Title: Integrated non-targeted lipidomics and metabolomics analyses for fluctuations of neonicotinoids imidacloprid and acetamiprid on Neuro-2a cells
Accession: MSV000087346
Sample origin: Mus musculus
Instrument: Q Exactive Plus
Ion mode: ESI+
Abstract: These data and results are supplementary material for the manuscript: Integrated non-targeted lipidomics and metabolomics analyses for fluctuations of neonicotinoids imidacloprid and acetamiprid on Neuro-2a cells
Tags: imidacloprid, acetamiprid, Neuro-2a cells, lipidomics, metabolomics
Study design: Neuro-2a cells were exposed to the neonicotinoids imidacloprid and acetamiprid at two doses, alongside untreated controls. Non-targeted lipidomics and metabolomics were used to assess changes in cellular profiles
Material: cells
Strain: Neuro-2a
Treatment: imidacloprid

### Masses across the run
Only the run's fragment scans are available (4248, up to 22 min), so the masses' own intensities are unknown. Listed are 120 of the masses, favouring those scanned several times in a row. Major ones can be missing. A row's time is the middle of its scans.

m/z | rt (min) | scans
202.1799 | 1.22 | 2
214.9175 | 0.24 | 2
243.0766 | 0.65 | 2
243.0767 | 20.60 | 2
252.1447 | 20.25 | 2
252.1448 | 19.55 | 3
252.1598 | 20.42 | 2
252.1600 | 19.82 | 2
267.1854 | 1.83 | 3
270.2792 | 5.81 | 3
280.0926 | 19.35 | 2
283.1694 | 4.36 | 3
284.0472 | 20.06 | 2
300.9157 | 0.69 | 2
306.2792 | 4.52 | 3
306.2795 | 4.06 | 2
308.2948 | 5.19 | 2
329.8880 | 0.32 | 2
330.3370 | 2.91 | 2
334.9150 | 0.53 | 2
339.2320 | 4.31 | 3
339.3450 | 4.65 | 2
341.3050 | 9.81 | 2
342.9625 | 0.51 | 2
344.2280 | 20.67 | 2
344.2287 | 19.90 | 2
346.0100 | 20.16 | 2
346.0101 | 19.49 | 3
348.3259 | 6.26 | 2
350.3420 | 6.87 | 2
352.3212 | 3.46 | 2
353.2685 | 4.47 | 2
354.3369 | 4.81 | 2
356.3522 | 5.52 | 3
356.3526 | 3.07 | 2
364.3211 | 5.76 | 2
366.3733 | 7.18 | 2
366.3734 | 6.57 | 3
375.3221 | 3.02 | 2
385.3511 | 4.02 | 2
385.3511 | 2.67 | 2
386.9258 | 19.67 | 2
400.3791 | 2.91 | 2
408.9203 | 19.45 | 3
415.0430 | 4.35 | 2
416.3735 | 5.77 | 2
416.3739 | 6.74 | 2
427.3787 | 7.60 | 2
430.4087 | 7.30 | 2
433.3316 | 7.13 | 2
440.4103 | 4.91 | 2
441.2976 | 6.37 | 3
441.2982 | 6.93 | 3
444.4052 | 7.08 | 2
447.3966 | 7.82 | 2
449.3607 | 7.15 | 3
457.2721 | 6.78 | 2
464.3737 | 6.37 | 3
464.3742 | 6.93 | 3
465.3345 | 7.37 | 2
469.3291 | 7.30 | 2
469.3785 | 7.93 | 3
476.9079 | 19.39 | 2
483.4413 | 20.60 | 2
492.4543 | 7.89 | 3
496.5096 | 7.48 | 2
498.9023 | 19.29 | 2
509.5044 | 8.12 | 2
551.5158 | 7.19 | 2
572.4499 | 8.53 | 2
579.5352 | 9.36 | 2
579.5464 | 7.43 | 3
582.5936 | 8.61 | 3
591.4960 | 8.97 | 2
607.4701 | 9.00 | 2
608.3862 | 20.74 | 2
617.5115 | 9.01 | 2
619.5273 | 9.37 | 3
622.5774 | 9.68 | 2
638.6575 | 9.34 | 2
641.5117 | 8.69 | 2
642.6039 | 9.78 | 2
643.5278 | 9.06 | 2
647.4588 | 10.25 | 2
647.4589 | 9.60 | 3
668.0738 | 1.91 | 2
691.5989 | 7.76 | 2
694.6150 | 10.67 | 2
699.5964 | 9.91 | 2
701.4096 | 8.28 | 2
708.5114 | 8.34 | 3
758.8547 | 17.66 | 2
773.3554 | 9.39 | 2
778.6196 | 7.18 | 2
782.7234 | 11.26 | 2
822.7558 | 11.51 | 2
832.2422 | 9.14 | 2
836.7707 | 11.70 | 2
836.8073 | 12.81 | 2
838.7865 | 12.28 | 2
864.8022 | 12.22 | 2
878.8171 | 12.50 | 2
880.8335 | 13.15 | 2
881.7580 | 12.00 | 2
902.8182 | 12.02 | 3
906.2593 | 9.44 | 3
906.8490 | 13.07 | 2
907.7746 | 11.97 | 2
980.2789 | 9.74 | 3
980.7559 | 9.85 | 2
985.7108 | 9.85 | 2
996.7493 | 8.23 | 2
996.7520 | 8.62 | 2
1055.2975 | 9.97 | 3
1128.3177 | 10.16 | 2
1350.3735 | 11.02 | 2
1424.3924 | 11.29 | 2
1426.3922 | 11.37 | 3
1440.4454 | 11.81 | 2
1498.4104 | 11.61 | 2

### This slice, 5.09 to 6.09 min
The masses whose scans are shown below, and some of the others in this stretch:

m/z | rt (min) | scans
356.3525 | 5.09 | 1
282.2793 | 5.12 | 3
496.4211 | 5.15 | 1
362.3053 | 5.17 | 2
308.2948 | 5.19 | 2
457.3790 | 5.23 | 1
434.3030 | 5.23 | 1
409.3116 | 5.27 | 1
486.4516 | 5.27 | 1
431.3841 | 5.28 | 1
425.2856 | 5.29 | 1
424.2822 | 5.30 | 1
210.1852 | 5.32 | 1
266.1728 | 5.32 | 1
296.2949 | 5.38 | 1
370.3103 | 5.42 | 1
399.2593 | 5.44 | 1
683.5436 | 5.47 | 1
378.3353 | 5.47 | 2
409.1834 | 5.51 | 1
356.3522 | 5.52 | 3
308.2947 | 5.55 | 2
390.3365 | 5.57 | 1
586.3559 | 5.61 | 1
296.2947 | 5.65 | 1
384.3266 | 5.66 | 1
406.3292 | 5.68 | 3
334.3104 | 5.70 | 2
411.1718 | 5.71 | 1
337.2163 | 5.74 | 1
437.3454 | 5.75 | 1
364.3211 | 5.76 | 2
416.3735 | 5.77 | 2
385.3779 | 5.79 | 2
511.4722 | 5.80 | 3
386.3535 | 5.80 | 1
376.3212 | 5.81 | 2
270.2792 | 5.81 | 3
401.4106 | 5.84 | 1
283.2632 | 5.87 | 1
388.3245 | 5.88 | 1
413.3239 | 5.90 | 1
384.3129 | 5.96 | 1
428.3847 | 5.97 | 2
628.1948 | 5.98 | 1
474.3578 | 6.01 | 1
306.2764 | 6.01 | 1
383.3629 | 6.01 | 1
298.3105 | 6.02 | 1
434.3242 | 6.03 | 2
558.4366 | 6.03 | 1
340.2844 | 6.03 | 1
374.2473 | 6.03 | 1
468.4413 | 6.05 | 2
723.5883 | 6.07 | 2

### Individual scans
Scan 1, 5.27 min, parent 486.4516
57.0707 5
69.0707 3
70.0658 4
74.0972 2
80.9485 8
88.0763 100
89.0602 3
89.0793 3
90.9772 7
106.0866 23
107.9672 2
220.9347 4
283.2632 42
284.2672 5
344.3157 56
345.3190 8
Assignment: Ion formula probably C29H60NO4+.
Assigned peaks: 344.3157: C20H42NO3+; 283.2632: C18H35O2+; 106.0866: C4H12NO2+; 88.0763: C4H10NO+; 70.0658: C4H8N+; 57.0707: C4H9+

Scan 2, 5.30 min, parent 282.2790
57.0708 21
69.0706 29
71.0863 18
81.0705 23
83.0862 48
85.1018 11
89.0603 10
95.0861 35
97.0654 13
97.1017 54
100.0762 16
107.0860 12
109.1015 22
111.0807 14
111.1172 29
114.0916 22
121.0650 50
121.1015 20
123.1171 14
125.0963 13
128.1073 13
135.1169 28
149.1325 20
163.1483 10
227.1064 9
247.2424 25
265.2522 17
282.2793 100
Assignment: C18H35NO, seen as [M+H]+: FA 18:1 amide. Class: fatty acid amide.
Assigned peaks: 282.2793: precursor; 247.2424: C18H31+ (loss of H2O + NH3); 149.1325: C11H17+; 135.1169: C10H15+; 128.1073: C7H14NO+; 125.0963: C8H13O+; 121.1015: C9H13+; 114.0916: C6H12NO+; 111.1172: C8H15+; 111.0807: C7H11O+; 109.1015: C8H13+; 107.0860: C8H11+; 100.0762: C5H10NO+; 97.1017: C7H13+; 97.0654: C6H9O+; 95.0861: C7H11+; 85.1018: C6H13+; 83.0862: C6H11+; 81.0705: C6H9+; 71.0863: C5H11+; 69.0706: C5H9+; 57.0708: C4H9+

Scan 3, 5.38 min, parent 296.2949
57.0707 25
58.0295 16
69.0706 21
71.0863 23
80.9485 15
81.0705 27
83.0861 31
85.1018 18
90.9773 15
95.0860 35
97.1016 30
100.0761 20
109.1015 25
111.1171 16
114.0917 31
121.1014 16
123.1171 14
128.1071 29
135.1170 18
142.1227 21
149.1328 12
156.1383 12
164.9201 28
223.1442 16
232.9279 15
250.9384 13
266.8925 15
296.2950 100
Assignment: Ion formula C19H38NO+; adduct and structure open.
Assigned peaks: 296.2950: precursor; 156.1383: C9H18NO+; 149.1328: C11H17+; 142.1227: C8H16NO+; 135.1170: C10H15+; 128.1071: C7H14NO+; 121.1014: C9H13+; 114.0917: C6H12NO+; 111.1171: C8H15+; 109.1015: C8H13+; 100.0761: C5H10NO+; 97.1016: C7H13+; 95.0860: C7H11+; 85.1018: C6H13+; 83.0861: C6H11+; 81.0705: C6H9+; 71.0863: C5H11+; 69.0706: C5H9+; 58.0295: C2H4NO+; 57.0707: C4H9+

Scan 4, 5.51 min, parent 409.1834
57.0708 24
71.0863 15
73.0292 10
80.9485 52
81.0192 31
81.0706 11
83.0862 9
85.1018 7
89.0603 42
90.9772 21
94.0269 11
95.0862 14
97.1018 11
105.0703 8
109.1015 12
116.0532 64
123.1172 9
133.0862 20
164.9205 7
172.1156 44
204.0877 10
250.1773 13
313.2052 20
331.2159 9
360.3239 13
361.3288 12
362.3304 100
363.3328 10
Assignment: Fragments with one fitting formula: 109.1015 C8H13+, 105.0703 C8H9+, 97.1018 C7H13+, 95.0862 C7H11+, 89.0603 C4H9O2+, 85.1018 C6H13+, 83.0862 C6H11+, 81.0706 C6H9+, 73.0292 C3H5O2+, 71.0863 C5H11+, 57.0708 C4H9+. Commonly read as 89.0603 (polyethylene glycol unit), though other structures fit. Formula: undetermined. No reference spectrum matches.

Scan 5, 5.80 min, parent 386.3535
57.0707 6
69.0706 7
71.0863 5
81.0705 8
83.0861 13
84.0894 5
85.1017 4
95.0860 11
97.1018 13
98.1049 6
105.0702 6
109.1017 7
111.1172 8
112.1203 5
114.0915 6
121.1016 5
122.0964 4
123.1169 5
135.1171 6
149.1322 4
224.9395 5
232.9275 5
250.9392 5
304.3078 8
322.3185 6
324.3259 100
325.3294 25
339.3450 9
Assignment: Fragments with one fitting formula: 135.1171 C10H15+, 111.1172 C8H15+, 109.1017 C8H13+, 105.0702 C8H9+, 97.1018 C7H13+, 95.0860 C7H11+, 83.0861 C6H11+, 81.0705 C6H9+, 71.0863 C5H11+, 69.0706 C5H9+, 57.0707 C4H9+. Formula: undetermined. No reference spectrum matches.

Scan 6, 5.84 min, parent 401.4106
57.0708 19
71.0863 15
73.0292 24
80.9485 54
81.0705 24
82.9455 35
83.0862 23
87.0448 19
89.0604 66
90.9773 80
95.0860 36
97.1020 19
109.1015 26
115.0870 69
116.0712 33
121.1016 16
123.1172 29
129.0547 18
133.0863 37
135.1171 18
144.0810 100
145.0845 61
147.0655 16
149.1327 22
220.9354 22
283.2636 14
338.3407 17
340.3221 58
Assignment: Fragments with one fitting formula: 149.1327 C11H17+, 144.0810 C10H10N+, 135.1171 C10H15+, 133.0863 C6H13O3+, 121.1016 C9H13+, 116.0712 C5H10NO2+, 115.0870 C5H11N2O+, 109.1015 C8H13+, 97.1020 C7H13+, 95.0860 C7H11+, 89.0604 C4H9O2+, 87.0448 C4H7O2+, 83.0862 C6H11+, 81.0705 C6H9+, 73.0292 C3H5O2+, 71.0863 C5H11+, 57.0708 C4H9+. Commonly read as 133.0863 (polyethylene glycol unit), 89.0604 (polyethylene glycol unit), though other structures fit. Formula: undetermined. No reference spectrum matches.

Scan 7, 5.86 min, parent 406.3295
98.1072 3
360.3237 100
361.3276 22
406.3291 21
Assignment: Ion C23H45NNaO3+, likely [M+Na]+ of C23H45NO3; structure open.
Structure candidates for C23H45NO3 [M+Na]+, most likely first: 26% Serinolamide A, CCCCCCCCCCCCCC=CCCC(=O)N(C)C(CO)COC; 3% 11-(dodecanoylamino)undecanoic acid, CCCCCCCCCCCC(=O)NCCCCCCCCCCC(=O)O; 71% none of these
Assigned peaks: 406.3291: precursor; 360.3237: C22H43NNaO+ (loss of CH2O2)

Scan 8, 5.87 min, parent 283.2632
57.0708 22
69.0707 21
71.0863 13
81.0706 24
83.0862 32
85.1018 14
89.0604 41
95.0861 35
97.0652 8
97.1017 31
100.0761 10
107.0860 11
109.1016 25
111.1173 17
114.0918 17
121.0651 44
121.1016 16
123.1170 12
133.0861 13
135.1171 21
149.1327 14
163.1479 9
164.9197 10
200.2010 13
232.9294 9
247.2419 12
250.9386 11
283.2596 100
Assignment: Precursor loses 2 H2O to 247.2419. Fragments with one fitting formula: 111.1173 C8H15+, 109.1016 C8H13+, 97.1017 C7H13+, 97.0652 C6H9O+, 95.0861 C7H11+, 89.0604 C4H9O2+, 85.1018 C6H13+, 83.0862 C6H11+, 81.0706 C6H9+, 71.0863 C5H11+, 69.0707 C5H9+, 57.0708 C4H9+. Commonly read as 89.0604 (polyethylene glycol unit), though other structures fit. Formula: undetermined. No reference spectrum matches.

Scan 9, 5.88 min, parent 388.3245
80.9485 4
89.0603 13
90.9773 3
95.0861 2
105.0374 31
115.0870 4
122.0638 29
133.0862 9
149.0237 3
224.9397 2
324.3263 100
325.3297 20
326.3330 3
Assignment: Fragments with one fitting formula: 89.0603 C4H9O2+. Formula candidates: C22H46NO2S+ 0.16. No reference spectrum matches.

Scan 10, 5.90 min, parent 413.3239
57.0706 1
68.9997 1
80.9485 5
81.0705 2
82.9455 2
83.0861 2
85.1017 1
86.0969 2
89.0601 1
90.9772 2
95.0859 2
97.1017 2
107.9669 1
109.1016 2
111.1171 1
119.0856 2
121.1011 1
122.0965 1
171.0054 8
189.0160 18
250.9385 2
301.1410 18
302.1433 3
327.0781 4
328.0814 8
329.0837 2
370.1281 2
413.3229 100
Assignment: Ion formula probably C22H46NaO5+. Another ion of the same compound would help confirm this.

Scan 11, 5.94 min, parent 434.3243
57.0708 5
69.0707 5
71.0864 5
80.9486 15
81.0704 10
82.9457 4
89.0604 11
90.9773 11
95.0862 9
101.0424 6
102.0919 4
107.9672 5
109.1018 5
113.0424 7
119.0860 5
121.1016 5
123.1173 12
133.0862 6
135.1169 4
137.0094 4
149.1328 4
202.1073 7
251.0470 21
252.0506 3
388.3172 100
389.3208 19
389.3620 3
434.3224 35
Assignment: Fragments with one fitting formula: 119.0860 C9H11+, 95.0862 C7H11+, 89.0604 C4H9O2+, 81.0704 C6H9+, 71.0864 C5H11+, 69.0707 C5H9+. Formula: undetermined. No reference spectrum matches.

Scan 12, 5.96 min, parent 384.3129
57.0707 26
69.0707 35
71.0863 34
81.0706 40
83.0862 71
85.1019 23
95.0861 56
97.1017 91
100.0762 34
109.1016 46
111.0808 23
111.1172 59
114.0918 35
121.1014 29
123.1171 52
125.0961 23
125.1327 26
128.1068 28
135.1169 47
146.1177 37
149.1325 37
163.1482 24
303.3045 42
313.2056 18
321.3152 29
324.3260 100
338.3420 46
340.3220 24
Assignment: Fragments with one fitting formula: 163.1482 C12H19+, 149.1325 C11H17+, 135.1169 C10H15+, 125.1327 C9H17+, 121.1014 C9H13+, 114.0918 C6H12NO+, 111.1172 C8H15+, 111.0808 C7H11O+, 109.1016 C8H13+, 100.0762 C5H10NO+, 97.1017 C7H13+, 95.0861 C7H11+, 85.1019 C6H13+, 83.0862 C6H11+, 81.0706 C6H9+, 71.0863 C5H11+, 69.0707 C5H9+, 57.0707 C4H9+. Formula: undetermined. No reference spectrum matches.

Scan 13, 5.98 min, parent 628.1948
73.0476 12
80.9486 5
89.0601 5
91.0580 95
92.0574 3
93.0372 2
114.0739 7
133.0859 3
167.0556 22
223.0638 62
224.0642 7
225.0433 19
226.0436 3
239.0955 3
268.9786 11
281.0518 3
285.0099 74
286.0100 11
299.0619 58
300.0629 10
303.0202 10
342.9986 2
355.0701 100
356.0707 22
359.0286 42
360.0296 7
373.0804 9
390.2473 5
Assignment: Reads as siloxane background ion.

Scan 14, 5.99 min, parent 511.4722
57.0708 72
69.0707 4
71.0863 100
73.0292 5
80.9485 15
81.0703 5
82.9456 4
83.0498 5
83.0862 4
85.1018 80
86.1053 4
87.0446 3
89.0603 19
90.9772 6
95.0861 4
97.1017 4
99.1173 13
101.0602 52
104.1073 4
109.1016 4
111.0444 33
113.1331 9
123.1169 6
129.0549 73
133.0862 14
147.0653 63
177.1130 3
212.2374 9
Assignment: Ion formula C32H63O4+; adduct and structure open. Class: Fatty Acyls. This scan alone may not settle the call.
Assigned peaks: 147.0653: C6H11O4+; 129.0549: C6H9O3+; 113.1331: C8H17+; 111.0444: C6H7O2+; 101.0602: C5H9O2+; 99.1173: C7H15+; 95.0861: C7H11+; 85.1018: C6H13+; 83.0498: C5H7O+; 81.0703: C6H9+; 73.0292: C3H5O2+; 71.0863: C5H11+; 69.0707: C5H9+; 57.0708: C4H9+

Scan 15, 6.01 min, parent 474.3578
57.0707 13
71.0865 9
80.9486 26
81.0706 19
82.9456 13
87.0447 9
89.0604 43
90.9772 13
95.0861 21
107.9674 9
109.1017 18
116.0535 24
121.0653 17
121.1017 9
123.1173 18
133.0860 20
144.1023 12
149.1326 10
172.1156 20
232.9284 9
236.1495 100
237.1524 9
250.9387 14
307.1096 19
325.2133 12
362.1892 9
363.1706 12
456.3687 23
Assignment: Fragments with one fitting formula: 149.1326 C11H17+, 144.1023 C7H14NO2+, 121.1017 C9H13+, 121.0653 C8H9O+, 109.1017 C8H13+, 95.0861 C7H11+, 89.0604 C4H9O2+, 87.0447 C4H7O2+, 81.0706 C6H9+, 71.0865 C5H11+, 57.0707 C4H9+. Commonly read as 89.0604 (polyethylene glycol unit), though other structures fit. Formula: undetermined. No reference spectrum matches.

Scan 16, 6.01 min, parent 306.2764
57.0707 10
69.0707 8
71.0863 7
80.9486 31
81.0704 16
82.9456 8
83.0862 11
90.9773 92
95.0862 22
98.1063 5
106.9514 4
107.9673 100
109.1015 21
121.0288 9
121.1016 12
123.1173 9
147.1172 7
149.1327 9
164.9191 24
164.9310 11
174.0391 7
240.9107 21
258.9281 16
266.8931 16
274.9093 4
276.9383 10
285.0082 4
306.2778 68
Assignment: Fragments with one fitting formula: 95.0862 C7H11+, 83.0862 C6H11+, 81.0704 C6H9+, 71.0863 C5H11+, 69.0707 C5H9+, 57.0707 C4H9+. Formula: undetermined. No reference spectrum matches.

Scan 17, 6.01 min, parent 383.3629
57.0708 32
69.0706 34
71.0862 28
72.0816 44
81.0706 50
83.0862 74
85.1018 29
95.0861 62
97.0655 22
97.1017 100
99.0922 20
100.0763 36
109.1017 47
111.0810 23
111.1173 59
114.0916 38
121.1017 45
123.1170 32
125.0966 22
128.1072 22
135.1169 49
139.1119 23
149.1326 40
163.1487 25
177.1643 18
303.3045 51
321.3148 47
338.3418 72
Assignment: Precursor loses CH3NO to 338.3418. Formula candidates: C23H47N2O2+ 0.75. The first would be C23H46N2O2 as [M+H]+. Assuming C23H47N2O2+: fragments: 338.3418 C22H44NO+, 321.3148 C22H41O+, 303.3045 C22H39+, 177.1643 C13H21+, 163.1487 C12H19+, 149.1326 C11H17+, 139.1119 C9H15O+, 135.1169 C10H15+, 128.1072 C7H14NO+, 125.0966 C8H13O+, 121.1017 C9H13+, 114.0916 C6H12NO+, 111.1173 C8H15+, 111.0810 C7H11O+, 109.1017 C8H13+, 100.0763 C5H10NO+, 99.0922 C5H11N2+, 97.1017 C7H13+, 97.0655 C6H9O+, 95.0861 C7H11+, 85.1018 C6H13+, 83.0862 C6H11+, 81.0706 C6H9+, 72.0816 C4H10N+, 71.0862 C5H11+, 69.0706 C5H9+, 57.0708 C4H9+. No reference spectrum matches.

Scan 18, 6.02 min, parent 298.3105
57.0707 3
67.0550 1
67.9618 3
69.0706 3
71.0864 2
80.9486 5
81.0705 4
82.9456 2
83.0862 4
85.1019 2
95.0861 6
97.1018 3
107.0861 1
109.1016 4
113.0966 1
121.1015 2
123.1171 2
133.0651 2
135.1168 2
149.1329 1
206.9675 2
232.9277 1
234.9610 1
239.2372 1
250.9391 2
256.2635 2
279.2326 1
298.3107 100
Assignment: Ion formula probably C19H40NO+. This scan alone may not settle the call.
Assigned peaks: 298.3107: precursor; 256.2635: C16H34NO+ (loss of C3H6); 239.2372: C16H31O+ (loss of C3H9N); 149.1329: C11H17+; 135.1168: C10H15+; 121.1015: C9H13+; 113.0966: C7H13O+; 109.1016: C8H13+; 107.0861: C8H11+; 97.1018: C7H13+; 95.0861: C7H11+; 85.1019: C6H13+; 83.0862: C6H11+; 81.0705: C6H9+; 71.0864: C5H11+; 69.0706: C5H9+; 67.0550: C5H7+; 57.0707: C4H9+

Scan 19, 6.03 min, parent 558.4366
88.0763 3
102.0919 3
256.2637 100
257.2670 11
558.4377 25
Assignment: Formula candidates: C31H60NO7+ 0.74. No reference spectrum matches.

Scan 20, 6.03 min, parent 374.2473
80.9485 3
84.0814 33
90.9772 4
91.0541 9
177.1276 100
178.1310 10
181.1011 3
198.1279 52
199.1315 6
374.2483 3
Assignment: Ion formula probably C26H32NO+.
Assigned peaks: 374.2483: precursor; 198.1279: C14H16N+; 177.1276: C12H17O+; 91.0541: C7H7+; 84.0814: C5H10N+

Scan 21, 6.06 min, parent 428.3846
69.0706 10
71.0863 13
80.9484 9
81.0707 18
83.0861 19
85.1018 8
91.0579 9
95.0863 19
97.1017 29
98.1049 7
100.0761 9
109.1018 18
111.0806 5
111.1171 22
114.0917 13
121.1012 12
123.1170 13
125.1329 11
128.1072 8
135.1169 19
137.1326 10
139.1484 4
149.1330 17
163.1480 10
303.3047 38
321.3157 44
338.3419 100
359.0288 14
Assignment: Fragments with one fitting formula: 163.1480 C12H19+, 149.1330 C11H17+, 137.1326 C10H17+, 135.1169 C10H15+, 125.1329 C9H17+, 121.1012 C9H13+, 114.0917 C6H12NO+, 111.1171 C8H15+, 109.1018 C8H13+, 100.0761 C5H10NO+, 97.1017 C7H13+, 95.0863 C7H11+, 85.1018 C6H13+, 83.0861 C6H11+, 81.0707 C6H9+, 71.0863 C5H11+, 69.0706 C5H9+. Formula candidates: C24H50N3O3+ 0.50. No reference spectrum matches.

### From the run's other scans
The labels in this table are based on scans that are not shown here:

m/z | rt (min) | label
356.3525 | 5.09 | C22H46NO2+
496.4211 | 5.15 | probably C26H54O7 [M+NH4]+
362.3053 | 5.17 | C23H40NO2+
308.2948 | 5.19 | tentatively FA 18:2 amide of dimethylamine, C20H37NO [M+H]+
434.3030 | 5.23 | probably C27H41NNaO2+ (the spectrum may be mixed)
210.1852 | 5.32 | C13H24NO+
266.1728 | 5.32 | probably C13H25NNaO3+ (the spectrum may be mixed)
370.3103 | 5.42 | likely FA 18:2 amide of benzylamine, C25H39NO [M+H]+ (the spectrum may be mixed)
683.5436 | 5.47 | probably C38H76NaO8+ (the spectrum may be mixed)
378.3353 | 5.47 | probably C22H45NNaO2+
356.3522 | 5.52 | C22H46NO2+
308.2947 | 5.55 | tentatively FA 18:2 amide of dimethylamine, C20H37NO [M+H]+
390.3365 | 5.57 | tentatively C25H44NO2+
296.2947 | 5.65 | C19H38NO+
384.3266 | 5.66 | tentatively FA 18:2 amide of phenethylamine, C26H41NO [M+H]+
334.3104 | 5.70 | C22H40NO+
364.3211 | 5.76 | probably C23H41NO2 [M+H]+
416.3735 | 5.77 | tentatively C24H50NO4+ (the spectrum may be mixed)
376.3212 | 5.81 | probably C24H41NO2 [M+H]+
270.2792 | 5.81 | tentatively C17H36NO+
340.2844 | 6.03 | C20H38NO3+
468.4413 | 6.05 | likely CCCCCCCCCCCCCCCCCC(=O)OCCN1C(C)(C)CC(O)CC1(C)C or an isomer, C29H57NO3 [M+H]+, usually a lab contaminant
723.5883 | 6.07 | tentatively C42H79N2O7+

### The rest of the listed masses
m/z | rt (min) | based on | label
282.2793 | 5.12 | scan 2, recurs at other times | putatively FA 18:1 amide, C18H35NO [M+H]+, usually a lab contaminant (perhaps background, or a peak's tail)
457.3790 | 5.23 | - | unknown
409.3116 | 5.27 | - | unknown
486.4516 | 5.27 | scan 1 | tentatively C29H60NO4+
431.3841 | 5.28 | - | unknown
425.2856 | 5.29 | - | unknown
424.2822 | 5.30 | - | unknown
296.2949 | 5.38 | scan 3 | C19H38NO+
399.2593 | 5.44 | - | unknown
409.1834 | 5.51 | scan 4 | unknown
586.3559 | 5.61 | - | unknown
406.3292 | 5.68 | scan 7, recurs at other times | probably C23H45NO3 [M+Na]+ (perhaps background, or a peak's tail)
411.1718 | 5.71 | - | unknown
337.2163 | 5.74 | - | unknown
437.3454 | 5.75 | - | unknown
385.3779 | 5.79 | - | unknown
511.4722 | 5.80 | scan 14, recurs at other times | probably C32H63O4+ (perhaps background, or a peak's tail)
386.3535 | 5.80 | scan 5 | unknown
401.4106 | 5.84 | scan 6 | unknown
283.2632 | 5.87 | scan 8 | unknown
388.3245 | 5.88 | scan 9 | unknown
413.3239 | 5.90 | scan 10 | tentatively C22H46NaO5+
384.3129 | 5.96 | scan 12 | unknown
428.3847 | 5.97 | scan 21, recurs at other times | unknown (perhaps background, or a peak's tail)
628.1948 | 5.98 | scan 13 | probably a siloxane background ion
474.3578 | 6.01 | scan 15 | unknown
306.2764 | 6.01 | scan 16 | unknown
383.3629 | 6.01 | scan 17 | unknown
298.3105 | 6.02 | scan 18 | tentatively C19H40NO+
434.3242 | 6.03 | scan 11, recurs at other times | unknown (perhaps background, or a peak's tail)
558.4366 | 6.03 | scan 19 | unknown
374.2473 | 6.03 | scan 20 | tentatively C26H32NO+